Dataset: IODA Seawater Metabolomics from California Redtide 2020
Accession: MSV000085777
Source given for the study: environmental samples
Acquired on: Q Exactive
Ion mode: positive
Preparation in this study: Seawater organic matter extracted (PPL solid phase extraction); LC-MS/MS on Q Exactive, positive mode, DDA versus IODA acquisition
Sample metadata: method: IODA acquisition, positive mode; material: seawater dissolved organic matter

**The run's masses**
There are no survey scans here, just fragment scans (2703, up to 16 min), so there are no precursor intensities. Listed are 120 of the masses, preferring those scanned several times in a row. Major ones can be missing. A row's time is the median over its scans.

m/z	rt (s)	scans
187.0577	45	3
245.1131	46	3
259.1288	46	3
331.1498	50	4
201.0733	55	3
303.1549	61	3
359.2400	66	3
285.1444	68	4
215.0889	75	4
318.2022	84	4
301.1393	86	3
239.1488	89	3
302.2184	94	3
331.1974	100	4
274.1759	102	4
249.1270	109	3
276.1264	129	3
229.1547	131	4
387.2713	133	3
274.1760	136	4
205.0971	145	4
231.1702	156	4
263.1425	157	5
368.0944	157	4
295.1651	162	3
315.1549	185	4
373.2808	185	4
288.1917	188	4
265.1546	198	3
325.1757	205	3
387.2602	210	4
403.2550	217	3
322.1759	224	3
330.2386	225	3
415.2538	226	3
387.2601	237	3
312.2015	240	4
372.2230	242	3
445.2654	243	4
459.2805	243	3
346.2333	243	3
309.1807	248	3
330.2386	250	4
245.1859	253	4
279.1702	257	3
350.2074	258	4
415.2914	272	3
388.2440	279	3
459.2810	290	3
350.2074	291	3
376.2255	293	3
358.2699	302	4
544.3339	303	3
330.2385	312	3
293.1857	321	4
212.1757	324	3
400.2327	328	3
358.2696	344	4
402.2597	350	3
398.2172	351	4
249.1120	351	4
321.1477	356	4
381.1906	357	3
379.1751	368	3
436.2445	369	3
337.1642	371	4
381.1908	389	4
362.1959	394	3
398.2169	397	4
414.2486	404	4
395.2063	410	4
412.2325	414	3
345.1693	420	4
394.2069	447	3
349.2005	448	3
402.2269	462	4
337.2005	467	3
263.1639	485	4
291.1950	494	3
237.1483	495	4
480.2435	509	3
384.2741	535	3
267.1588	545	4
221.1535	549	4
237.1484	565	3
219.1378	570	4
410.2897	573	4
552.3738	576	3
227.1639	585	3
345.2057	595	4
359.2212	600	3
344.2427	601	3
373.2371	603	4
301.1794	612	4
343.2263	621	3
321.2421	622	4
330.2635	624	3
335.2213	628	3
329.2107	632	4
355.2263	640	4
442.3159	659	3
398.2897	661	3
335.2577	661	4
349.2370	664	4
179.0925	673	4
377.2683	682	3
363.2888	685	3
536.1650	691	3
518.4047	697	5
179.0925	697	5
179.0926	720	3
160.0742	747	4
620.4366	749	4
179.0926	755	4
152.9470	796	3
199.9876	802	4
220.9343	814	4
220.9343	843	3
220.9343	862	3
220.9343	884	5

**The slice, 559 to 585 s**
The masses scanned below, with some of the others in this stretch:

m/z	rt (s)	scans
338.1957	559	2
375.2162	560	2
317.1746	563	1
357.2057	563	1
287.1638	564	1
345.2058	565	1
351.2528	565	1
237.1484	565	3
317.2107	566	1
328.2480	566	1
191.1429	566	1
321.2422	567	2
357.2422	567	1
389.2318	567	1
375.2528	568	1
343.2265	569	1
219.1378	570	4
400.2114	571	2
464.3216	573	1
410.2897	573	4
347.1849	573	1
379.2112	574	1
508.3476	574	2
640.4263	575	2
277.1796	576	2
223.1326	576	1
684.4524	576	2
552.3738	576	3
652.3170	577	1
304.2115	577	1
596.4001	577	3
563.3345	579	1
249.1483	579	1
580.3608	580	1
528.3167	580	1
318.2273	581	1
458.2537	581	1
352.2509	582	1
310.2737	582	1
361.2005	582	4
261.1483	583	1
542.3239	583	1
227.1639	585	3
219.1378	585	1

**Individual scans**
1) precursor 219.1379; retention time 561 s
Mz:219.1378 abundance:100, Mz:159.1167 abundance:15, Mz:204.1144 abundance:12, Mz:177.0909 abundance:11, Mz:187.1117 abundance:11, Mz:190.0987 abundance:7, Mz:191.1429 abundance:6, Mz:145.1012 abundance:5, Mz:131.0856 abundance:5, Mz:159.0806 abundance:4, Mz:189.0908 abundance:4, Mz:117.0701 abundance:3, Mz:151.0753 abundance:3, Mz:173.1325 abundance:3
Composition C14H19O2+; not identified further.
Peaks:
m/z 117.0701 C9H9+
m/z 151.0753 C9H11O2+
m/z 159.0806 C11H11O+
m/z 159.1167 C12H15+
m/z 173.1325 C13H17+
m/z 177.0909 C11H13O2+
m/z 187.1117 C13H15O+
m/z 189.0908 C12H13O2+
m/z 190.0987 C12H14O2+•
m/z 191.1429 C13H19O+
m/z 204.1144 C13H16O2+•
m/z 219.1378 C14H19O2+ precursor

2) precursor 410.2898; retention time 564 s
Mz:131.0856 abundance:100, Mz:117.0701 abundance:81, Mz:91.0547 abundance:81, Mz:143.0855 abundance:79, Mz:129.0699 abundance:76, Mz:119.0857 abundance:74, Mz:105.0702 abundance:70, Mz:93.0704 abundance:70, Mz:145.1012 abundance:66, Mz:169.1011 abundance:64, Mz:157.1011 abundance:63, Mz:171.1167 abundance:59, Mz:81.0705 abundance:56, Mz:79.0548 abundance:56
Composition C23H40NO5+; not identified further.
Peaks:
m/z 79.0548 C6H7+
m/z 81.0705 C6H9+
m/z 91.0547 C7H7+
m/z 93.0704 C7H9+
m/z 105.0702 C8H9+
m/z 117.0701 C9H9+
m/z 119.0857 C9H11+
m/z 129.0699 C10H9+
m/z 143.0855 C11H11+
m/z 157.1011 C12H13+
m/z 169.1011 C13H13+
m/z 171.1167 C13H15+

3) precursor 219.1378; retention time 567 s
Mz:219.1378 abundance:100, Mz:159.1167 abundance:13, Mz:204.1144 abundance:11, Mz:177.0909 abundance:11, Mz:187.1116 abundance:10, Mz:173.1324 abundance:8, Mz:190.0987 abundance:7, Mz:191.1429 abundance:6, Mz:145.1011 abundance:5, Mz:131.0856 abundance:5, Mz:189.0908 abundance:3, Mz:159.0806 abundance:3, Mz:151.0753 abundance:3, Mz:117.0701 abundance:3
Composition C14H19O2+; not identified further.
Peaks:
m/z 117.0701 C9H9+
m/z 151.0753 C9H11O2+
m/z 159.0806 C11H11O+
m/z 159.1167 C12H15+
m/z 173.1324 C13H17+
m/z 177.0909 C11H13O2+
m/z 187.1116 C13H15O+
m/z 189.0908 C12H13O2+
m/z 190.0987 C12H14O2+•
m/z 191.1429 C13H19O+
m/z 204.1144 C13H16O2+•
m/z 219.1378 C14H19O2+ precursor

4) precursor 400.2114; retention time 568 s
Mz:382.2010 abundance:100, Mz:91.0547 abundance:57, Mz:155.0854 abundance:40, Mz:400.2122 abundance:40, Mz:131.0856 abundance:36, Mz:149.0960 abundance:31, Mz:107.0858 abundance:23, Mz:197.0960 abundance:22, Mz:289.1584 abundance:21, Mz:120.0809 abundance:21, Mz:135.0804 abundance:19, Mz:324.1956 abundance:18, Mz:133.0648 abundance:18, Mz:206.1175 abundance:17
Composition C23H30NO5+; not identified further.
Peaks:
m/z 91.0547 C7H7+
m/z 107.0858 C8H11+
m/z 120.0809 C8H10N+
m/z 133.0648 C9H9O+
m/z 149.0960 C10H13O+
m/z 155.0854 C12H11+
m/z 197.0960 C14H13O+
m/z 206.1175 C12H16NO2+
m/z 289.1584 C21H21O+
m/z 324.1956 C21H26NO2+
m/z 382.2010 C23H28NO4+
m/z 400.2122 C23H30NO5+ precursor

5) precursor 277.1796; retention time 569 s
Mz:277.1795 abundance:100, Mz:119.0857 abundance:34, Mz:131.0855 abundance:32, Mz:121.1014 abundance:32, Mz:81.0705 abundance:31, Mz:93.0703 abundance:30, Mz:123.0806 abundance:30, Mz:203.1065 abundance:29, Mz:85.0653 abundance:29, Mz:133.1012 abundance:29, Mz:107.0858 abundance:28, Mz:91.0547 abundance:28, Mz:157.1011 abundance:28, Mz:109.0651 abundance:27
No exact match. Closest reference: 8-[3-oxo-2-[(E)-pent-2-enyl]cyclopenten-1-yl]octanoic acid, CCC=CCC1=C(CCCCCCCC(=O)O)CCC1=O ([M+H]+ 293.2111), shifted by -16.0313 (-CH4). (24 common, 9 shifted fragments) Likely C17H24O3, observed as [M+H]+. The formula is firmer than the structure.
Peaks:
m/z 81.0705 C6H9+
m/z 91.0547 C7H7+
m/z 93.0703 C7H9+
m/z 107.0858 C8H11+
m/z 109.0651 C7H9O+
m/z 119.0857 C9H11+
m/z 157.1011 C12H13+
m/z 203.1065 C13H15O2+
m/z 277.1795 C17H25O3+ precursor

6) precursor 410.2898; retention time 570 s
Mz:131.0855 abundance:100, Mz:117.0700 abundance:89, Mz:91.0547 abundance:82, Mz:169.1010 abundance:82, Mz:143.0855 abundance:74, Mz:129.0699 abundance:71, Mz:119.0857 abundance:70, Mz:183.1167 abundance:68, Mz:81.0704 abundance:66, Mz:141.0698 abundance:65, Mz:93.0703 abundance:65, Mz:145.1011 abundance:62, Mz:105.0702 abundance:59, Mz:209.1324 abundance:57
Composition C23H40NO5+; not identified further.
Peaks:
m/z 81.0704 C6H9+
m/z 91.0547 C7H7+
m/z 93.0703 C7H9+
m/z 105.0702 C8H9+
m/z 117.0700 C9H9+
m/z 119.0857 C9H11+
m/z 129.0699 C10H9+
m/z 141.0698 C11H9+
m/z 143.0855 C11H11+
m/z 169.1010 C13H13+
m/z 183.1167 C14H15+
m/z 209.1324 C16H17+

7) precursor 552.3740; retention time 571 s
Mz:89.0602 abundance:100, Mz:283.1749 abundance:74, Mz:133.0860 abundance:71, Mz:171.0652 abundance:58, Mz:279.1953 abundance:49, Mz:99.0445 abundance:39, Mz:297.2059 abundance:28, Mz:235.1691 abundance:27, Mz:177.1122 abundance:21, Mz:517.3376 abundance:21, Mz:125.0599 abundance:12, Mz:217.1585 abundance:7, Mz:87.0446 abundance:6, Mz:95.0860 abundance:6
C27H54NO10+; most likely C27H50O10 as [M+NH4]+. No structure assigned.
Peaks:
m/z 87.0446 C4H7O2+
m/z 89.0602 C4H9O2+
m/z 95.0860 C7H11+
m/z 99.0445 C5H7O2+
m/z 125.0599 C7H9O2+
m/z 171.0652 C8H11O4+
m/z 177.1122 C8H17O4+
m/z 217.1585 C15H21O+
m/z 235.1691 C15H23O2+
m/z 279.1953 C17H27O3+
m/z 283.1749 C12H27O7+
m/z 297.2059 C17H29O4+
m/z 517.3376 C27H49O9+

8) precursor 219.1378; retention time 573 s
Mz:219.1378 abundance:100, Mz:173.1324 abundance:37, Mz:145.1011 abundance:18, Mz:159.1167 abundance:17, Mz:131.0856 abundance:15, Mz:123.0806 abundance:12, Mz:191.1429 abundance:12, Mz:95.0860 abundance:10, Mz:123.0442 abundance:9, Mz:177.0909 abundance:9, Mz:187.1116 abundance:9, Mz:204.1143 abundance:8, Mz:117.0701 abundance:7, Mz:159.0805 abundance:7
Composition C14H19O2+; not identified further.
Peaks:
m/z 95.0860 C7H11+
m/z 117.0701 C9H9+
m/z 123.0442 C7H7O2+
m/z 159.0805 C11H11O+
m/z 159.1167 C12H15+
m/z 173.1324 C13H17+
m/z 177.0909 C11H13O2+
m/z 187.1116 C13H15O+
m/z 191.1429 C13H19O+
m/z 204.1143 C13H16O2+•
m/z 219.1378 C14H19O2+ precursor

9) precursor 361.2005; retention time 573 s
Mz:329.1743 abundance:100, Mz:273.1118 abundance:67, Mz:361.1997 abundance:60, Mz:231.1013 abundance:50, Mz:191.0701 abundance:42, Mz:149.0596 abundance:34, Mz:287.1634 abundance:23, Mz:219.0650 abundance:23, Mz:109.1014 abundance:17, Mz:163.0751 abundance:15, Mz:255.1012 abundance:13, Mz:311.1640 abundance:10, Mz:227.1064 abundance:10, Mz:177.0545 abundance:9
Composition C21H29O5+; not identified further.
Peaks:
m/z 109.1014 C8H13+
m/z 149.0596 C9H9O2+
m/z 163.0751 C10H11O2+
m/z 177.0545 C10H9O3+
m/z 191.0701 C11H11O3+
m/z 219.0650 C12H11O4+
m/z 227.1064 C15H15O2+
m/z 231.1013 C14H15O3+
m/z 273.1118 C16H17O4+
m/z 311.1640 C20H23O3+
m/z 329.1743 C20H25O4+
m/z 361.1997 C21H29O5+ precursor

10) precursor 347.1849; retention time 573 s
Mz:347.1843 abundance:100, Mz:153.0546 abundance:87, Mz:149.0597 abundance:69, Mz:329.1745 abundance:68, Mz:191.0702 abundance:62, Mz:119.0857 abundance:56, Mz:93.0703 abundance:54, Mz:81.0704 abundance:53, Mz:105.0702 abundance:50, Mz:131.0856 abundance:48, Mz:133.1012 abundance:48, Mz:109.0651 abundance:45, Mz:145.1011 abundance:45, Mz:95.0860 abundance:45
Composition C20H27O5+; not identified further.
Peaks:
m/z 81.0704 C6H9+
m/z 93.0703 C7H9+
m/z 95.0860 C7H11+
m/z 105.0702 C8H9+
m/z 109.0651 C7H9O+
m/z 119.0857 C9H11+
m/z 149.0597 C9H9O2+
m/z 153.0546 C8H9O3+
m/z 191.0702 C11H11O3+
m/z 329.1745 C20H25O4+
m/z 347.1843 C20H27O5+ precursor

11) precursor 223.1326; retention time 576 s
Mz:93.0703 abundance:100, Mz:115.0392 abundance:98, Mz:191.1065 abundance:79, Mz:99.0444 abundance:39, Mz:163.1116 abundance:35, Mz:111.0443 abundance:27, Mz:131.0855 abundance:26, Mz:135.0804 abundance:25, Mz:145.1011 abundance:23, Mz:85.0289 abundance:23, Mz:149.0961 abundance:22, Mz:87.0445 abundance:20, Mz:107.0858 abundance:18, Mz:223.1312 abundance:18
Composition C13H19O3+; not identified further.
Peaks:
m/z 85.0289 C4H5O2+
m/z 87.0445 C4H7O2+
m/z 93.0703 C7H9+
m/z 99.0444 C5H7O2+
m/z 107.0858 C8H11+
m/z 111.0443 C6H7O2+
m/z 115.0392 C5H7O3+
m/z 149.0961 C10H13O+
m/z 163.1116 C11H15O+
m/z 191.1065 C12H15O2+
m/z 223.1312 C13H19O3+ precursor

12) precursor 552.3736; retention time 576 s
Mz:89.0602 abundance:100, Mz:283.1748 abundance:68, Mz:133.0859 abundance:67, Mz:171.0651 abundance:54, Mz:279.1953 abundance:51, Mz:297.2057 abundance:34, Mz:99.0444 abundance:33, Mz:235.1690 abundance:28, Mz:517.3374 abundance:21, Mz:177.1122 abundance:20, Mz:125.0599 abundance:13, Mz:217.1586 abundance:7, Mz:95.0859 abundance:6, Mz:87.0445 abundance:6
C27H54NO10+; most likely C27H50O10 as [M+NH4]+. No structure assigned.
Peaks:
m/z 87.0445 C4H7O2+
m/z 89.0602 C4H9O2+
m/z 95.0859 C7H11+
m/z 99.0444 C5H7O2+
m/z 125.0599 C7H9O2+
m/z 171.0651 C8H11O4+
m/z 177.1122 C8H17O4+
m/z 217.1586 C15H21O+
m/z 235.1690 C15H23O2+
m/z 279.1953 C17H27O3+
m/z 283.1748 C12H27O7+
m/z 297.2057 C17H29O4+
m/z 517.3374 C27H49O9+

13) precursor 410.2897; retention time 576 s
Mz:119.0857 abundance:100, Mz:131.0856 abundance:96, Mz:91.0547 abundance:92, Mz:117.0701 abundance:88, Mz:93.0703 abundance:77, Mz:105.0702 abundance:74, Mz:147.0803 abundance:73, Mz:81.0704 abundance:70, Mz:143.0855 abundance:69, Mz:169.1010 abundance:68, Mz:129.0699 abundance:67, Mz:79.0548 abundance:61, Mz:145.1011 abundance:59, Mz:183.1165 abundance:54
Composition C23H40NO5+; not identified further.
Peaks:
m/z 79.0548 C6H7+
m/z 81.0704 C6H9+
m/z 91.0547 C7H7+
m/z 93.0703 C7H9+
m/z 105.0702 C8H9+
m/z 117.0701 C9H9+
m/z 119.0857 C9H11+
m/z 129.0699 C10H9+
m/z 143.0855 C11H11+
m/z 147.0803 C10H11O+
m/z 169.1010 C13H13+
m/z 183.1165 C14H15+

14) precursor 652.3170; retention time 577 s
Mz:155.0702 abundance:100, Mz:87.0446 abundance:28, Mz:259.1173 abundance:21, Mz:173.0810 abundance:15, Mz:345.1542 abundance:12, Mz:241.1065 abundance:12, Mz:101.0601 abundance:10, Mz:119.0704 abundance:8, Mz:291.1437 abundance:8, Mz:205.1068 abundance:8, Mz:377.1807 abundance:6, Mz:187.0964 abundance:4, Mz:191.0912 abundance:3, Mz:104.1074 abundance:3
C29H50NO15+; most likely C29H46O15 as [M+NH4]+. No structure assigned.
Peaks:
m/z 87.0446 C4H7O2+
m/z 101.0601 C5H9O2+
m/z 119.0704 C5H11O3+
m/z 155.0702 C8H11O3+
m/z 173.0810 C8H13O4+
m/z 205.1068 C9H17O5+
m/z 241.1065 C12H17O5+
m/z 259.1173 C12H19O6+
m/z 291.1437 C13H23O7+
m/z 345.1542 C16H25O8+
m/z 377.1807 C17H29O9+
Candidates for C29H46O15 [M+NH4]+, with the chance of each:
0.15 COC(=O)CC(C)OC(=O)CC(C)OC(=O)CC(C)OC(=O)CC(C)OC(=O)CC(C)OC(=O)CC(C)OC(=O)CC(C)O (in silico)
0.85 something else

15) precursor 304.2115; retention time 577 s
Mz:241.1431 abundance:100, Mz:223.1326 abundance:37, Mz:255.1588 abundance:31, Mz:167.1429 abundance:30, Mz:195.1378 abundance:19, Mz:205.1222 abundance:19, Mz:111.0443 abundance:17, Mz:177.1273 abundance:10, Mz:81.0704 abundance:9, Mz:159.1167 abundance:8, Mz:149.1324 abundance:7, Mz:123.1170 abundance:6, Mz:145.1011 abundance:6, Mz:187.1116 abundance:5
Composition C15H30NO5+; not identified further.
Peaks:
m/z 81.0704 C6H9+
m/z 111.0443 C6H7O2+
m/z 123.1170 C9H15+
m/z 149.1324 C11H17+
m/z 159.1167 C12H15+
m/z 167.1429 C11H19O+
m/z 177.1273 C12H17O+
m/z 187.1116 C13H15O+
m/z 195.1378 C12H19O2+
m/z 205.1222 C13H17O2+
m/z 223.1326 C13H19O3+
m/z 241.1431 C13H21O4+
m/z 255.1588 C14H23O4+

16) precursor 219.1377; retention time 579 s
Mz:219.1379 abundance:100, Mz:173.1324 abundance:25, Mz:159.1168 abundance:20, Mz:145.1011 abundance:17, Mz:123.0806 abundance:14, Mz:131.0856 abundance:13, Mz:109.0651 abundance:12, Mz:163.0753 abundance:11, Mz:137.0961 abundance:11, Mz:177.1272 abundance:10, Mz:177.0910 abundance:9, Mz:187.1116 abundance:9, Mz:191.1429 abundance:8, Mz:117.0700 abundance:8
Composition C14H19O2+; not identified further.
Peaks:
m/z 109.0651 C7H9O+
m/z 117.0700 C9H9+
m/z 137.0961 C9H13O+
m/z 159.1168 C12H15+
m/z 163.0753 C10H11O2+
m/z 173.1324 C13H17+
m/z 177.0910 C11H13O2+
m/z 177.1272 C12H17O+
m/z 187.1116 C13H15O+
m/z 191.1429 C13H19O+
m/z 219.1379 C14H19O2+ precursor

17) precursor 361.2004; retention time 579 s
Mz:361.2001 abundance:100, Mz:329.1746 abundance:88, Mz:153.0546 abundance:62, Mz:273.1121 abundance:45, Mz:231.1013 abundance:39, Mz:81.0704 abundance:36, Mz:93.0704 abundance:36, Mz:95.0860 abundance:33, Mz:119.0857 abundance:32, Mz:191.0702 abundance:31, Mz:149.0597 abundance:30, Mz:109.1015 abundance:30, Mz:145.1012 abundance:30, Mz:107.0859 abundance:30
Composition C21H29O5+; not identified further.
Peaks:
m/z 81.0704 C6H9+
m/z 93.0704 C7H9+
m/z 95.0860 C7H11+
m/z 107.0859 C8H11+
m/z 109.1015 C8H13+
m/z 119.0857 C9H11+
m/z 149.0597 C9H9O2+
m/z 153.0546 C8H9O3+
m/z 191.0702 C11H11O3+
m/z 231.1013 C14H15O3+
m/z 273.1121 C16H17O4+
m/z 329.1746 C20H25O4+
m/z 361.2001 C21H29O5+ precursor

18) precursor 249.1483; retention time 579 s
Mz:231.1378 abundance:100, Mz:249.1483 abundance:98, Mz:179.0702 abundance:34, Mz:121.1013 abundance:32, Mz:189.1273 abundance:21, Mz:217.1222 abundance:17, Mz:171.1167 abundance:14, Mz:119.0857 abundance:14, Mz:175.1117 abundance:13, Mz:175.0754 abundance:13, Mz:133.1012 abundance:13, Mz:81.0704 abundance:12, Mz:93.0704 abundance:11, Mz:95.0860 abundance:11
C15H21O3+; most likely C15H20O3 as [M+H]+. No structure assigned.
Peaks:
m/z 81.0704 C6H9+
m/z 93.0704 C7H9+
m/z 95.0860 C7H11+
m/z 119.0857 C9H11+
m/z 171.1167 C13H15+
m/z 175.0754 C11H11O2+
m/z 175.1117 C12H15O+
m/z 179.0702 C10H11O3+
m/z 189.1273 C13H17O+
m/z 217.1222 C14H17O2+
m/z 231.1378 C15H19O2+
m/z 249.1483 C15H21O3+ precursor

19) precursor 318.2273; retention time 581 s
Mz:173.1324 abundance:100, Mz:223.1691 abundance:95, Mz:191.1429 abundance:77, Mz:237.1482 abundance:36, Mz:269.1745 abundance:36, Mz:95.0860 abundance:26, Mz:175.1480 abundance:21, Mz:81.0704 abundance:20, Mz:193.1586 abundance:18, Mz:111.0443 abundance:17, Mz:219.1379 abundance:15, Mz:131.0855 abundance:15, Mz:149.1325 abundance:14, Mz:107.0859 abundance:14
Composition C16H32NO5+; not identified further.
Peaks:
m/z 81.0704 C6H9+
m/z 95.0860 C7H11+
m/z 107.0859 C8H11+
m/z 111.0443 C6H7O2+
m/z 149.1325 C11H17+
m/z 173.1324 C13H17+
m/z 175.1480 C13H19+
m/z 191.1429 C13H19O+
m/z 193.1586 C13H21O+
m/z 219.1379 C14H19O2+
m/z 223.1691 C14H23O2+
m/z 237.1482 C14H21O3+
m/z 269.1745 C15H25O4+

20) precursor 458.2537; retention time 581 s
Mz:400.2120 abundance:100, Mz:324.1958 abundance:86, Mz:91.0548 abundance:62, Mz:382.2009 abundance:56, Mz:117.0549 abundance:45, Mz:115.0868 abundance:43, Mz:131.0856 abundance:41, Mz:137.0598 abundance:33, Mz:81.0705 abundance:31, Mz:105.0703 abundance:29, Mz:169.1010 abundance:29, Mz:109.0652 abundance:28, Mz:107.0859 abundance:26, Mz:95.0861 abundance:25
Composition C26H36NO6+; not identified further.
Peaks:
m/z 81.0705 C6H9+
m/z 91.0548 C7H7+
m/z 95.0861 C7H11+
m/z 105.0703 C8H9+
m/z 107.0859 C8H11+
m/z 109.0652 C7H9O+
m/z 117.0549 C5H9O3+
m/z 137.0598 C8H9O2+
m/z 169.1010 C13H13+
m/z 324.1958 C21H26NO2+
m/z 382.2009 C23H28NO4+
m/z 400.2120 C23H30NO5+

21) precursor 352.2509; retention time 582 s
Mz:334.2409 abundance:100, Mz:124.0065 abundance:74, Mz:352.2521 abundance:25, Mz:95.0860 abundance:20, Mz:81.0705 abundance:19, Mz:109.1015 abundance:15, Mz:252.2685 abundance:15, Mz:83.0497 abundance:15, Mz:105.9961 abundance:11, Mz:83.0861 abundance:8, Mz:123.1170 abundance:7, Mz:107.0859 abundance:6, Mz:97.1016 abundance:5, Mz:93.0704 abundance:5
C17H38NO4S+; most likely C17H37NO4S as [M+H]+. No structure assigned.
Peaks:
m/z 81.0705 C6H9+
m/z 83.0497 C5H7O+
m/z 83.0861 C6H11+
m/z 93.0704 C7H9+
m/z 95.0860 C7H11+
m/z 97.1016 C7H13+
m/z 105.9961 C2H4NO2S+
m/z 107.0859 C8H11+
m/z 109.1015 C8H13+
m/z 123.1170 C9H15+
m/z 124.0065 C2H6NO3S+
m/z 252.2685 C17H34N+
m/z 334.2409 C17H36NO3S+
m/z 352.2521 C17H38NO4S+ precursor

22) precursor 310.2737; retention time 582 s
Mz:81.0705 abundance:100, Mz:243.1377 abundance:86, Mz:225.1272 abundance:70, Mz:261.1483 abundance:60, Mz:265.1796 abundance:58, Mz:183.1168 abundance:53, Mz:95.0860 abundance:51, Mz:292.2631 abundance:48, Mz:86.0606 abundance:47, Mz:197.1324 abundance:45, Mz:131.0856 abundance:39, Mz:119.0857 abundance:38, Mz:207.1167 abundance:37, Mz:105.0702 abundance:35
Composition C19H36NO2+; not identified further.
Peaks:
m/z 81.0705 C6H9+
m/z 86.0606 C4H8NO+
m/z 95.0860 C7H11+
m/z 105.0702 C8H9+
m/z 119.0857 C9H11+
m/z 292.2631 C19H34NO+

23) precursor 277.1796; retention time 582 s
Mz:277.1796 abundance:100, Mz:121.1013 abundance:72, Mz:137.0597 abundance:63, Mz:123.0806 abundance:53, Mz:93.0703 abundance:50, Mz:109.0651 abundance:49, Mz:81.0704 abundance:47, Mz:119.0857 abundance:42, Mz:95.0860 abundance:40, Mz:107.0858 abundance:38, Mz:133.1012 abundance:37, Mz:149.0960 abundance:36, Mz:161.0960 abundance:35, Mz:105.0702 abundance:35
Composition C17H25O3+; not identified further.
Peaks:
m/z 81.0704 C6H9+
m/z 93.0703 C7H9+
m/z 95.0860 C7H11+
m/z 105.0702 C8H9+
m/z 107.0858 C8H11+
m/z 109.0651 C7H9O+
m/z 119.0857 C9H11+
m/z 137.0597 C8H9O2+
m/z 149.0960 C10H13O+
m/z 161.0960 C11H13O+
m/z 277.1796 C17H25O3+ precursor

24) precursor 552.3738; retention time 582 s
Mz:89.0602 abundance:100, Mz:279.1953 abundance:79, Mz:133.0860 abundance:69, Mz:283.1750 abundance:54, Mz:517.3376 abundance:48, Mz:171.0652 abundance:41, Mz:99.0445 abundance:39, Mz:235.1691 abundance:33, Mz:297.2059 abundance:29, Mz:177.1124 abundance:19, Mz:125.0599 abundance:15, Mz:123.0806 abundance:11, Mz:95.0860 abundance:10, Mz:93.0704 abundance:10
C27H54NO10+; most likely C27H50O10 as [M+NH4]+. No structure assigned.
Peaks:
m/z 89.0602 C4H9O2+
m/z 93.0704 C7H9+
m/z 95.0860 C7H11+
m/z 99.0445 C5H7O2+
m/z 125.0599 C7H9O2+
m/z 171.0652 C8H11O4+
m/z 177.1124 C8H17O4+
m/z 235.1691 C15H23O2+
m/z 279.1953 C17H27O3+
m/z 283.1750 C12H27O7+
m/z 297.2059 C17H29O4+
m/z 517.3376 C27H49O9+

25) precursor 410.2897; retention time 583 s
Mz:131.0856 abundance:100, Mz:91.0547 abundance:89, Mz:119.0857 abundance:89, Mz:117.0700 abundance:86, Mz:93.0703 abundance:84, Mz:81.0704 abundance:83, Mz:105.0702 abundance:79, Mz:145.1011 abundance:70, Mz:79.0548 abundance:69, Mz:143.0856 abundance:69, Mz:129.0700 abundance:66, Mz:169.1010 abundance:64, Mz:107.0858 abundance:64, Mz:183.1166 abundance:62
Composition C23H40NO5+; not identified further.
Peaks:
m/z 79.0548 C6H7+
m/z 81.0704 C6H9+
m/z 91.0547 C7H7+
m/z 93.0703 C7H9+
m/z 105.0702 C8H9+
m/z 107.0858 C8H11+
m/z 117.0700 C9H9+
m/z 119.0857 C9H11+
m/z 129.0700 C10H9+
m/z 143.0856 C11H11+
m/z 169.1010 C13H13+
m/z 183.1166 C14H15+

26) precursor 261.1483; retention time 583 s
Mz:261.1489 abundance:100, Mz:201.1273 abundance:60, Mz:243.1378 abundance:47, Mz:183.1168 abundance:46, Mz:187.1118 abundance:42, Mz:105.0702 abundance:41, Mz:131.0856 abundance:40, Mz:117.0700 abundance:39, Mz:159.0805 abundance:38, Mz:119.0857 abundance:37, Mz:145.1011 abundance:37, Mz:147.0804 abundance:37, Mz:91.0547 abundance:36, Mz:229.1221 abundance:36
Composition C16H21O3+; not identified further.
Peaks:
m/z 91.0547 C7H7+
m/z 105.0702 C8H9+
m/z 117.0700 C9H9+
m/z 119.0857 C9H11+
m/z 147.0804 C10H11O+
m/z 159.0805 C11H11O+
m/z 183.1168 C14H15+
m/z 187.1118 C13H15O+
m/z 201.1273 C14H17O+
m/z 229.1221 C15H17O2+
m/z 243.1378 C16H19O2+
m/z 261.1489 C16H21O3+ precursor

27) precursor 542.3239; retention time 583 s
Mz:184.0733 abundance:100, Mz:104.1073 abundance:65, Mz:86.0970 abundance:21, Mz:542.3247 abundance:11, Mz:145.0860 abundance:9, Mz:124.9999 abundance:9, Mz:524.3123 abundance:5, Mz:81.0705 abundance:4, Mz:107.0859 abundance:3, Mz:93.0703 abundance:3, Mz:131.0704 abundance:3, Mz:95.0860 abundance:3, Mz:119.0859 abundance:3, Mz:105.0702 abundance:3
Lipid: LPC 20:5 (C28H48NO7P, [M+H]+).
Peaks:
m/z 86.0970 C5H12N+
m/z 104.1073 C5H14NO+
m/z 124.9999 C2H6O4P+
m/z 184.0733 C5H15NO4P+
m/z 524.3123 C28H47NO6P+
m/z 542.3247 C28H49NO7P+ precursor

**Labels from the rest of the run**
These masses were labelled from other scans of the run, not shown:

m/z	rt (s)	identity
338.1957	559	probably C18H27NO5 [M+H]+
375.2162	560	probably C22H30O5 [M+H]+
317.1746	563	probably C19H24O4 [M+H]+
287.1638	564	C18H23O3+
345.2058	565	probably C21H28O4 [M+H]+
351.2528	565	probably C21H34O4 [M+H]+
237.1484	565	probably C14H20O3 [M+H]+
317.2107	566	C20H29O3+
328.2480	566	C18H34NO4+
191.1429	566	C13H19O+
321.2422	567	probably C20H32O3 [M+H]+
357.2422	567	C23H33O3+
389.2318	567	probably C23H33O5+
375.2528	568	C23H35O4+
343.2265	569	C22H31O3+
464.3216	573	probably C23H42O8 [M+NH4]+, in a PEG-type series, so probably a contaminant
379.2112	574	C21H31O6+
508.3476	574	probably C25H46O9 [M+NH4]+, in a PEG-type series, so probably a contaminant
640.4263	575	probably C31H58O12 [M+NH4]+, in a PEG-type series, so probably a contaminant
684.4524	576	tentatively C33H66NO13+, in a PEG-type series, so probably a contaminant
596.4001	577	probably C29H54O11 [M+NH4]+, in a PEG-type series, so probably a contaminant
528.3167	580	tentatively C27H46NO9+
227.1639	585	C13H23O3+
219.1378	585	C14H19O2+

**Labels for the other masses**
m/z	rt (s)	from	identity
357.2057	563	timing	probably [M+H-H2O]+ of the molecule that gives 375.2162 (C22H30O5)
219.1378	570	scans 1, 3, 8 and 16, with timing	probably [M+H-H2O]+ of the molecule that gives 237.1484 (C14H20O3)
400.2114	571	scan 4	C23H30NO5+
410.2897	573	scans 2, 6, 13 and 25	C23H40NO5+
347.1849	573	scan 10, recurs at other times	C20H27O5+ (perhaps background, or a peak's tail)
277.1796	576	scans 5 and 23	probably C17H24O3 [M+H]+
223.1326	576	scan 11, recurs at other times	C13H19O3+ (perhaps background, or a peak's tail)
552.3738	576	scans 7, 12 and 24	probably C27H50O10 [M+NH4]+, in a PEG-type series, so probably a contaminant
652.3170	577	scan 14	probably C29H46O15 [M+NH4]+
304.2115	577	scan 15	C15H30NO5+
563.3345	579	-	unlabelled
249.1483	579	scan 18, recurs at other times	probably C15H20O3 [M+H]+ (perhaps background, or a peak's tail)
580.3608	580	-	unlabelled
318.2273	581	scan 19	C16H32NO5+
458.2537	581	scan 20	C26H36NO6+
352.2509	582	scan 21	probably C17H37NO4S [M+H]+
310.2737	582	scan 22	C19H36NO2+
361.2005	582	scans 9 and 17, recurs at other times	C21H29O5+ (perhaps background, or a peak's tail)
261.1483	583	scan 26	C16H21O3+
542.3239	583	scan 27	LPC 20:5, C28H48NO7P [M+H]+

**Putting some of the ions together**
- At 560 s, 2 masses probably come from one molecule, C22H30O5: 375.2162 [M+H]+ and 357.2057 [M+H-H2O]+.
- At 565 s, 2 masses probably come from one molecule, C14H20O3: 237.1484 [M+H]+ and 219.1378 [M+H-H2O]+.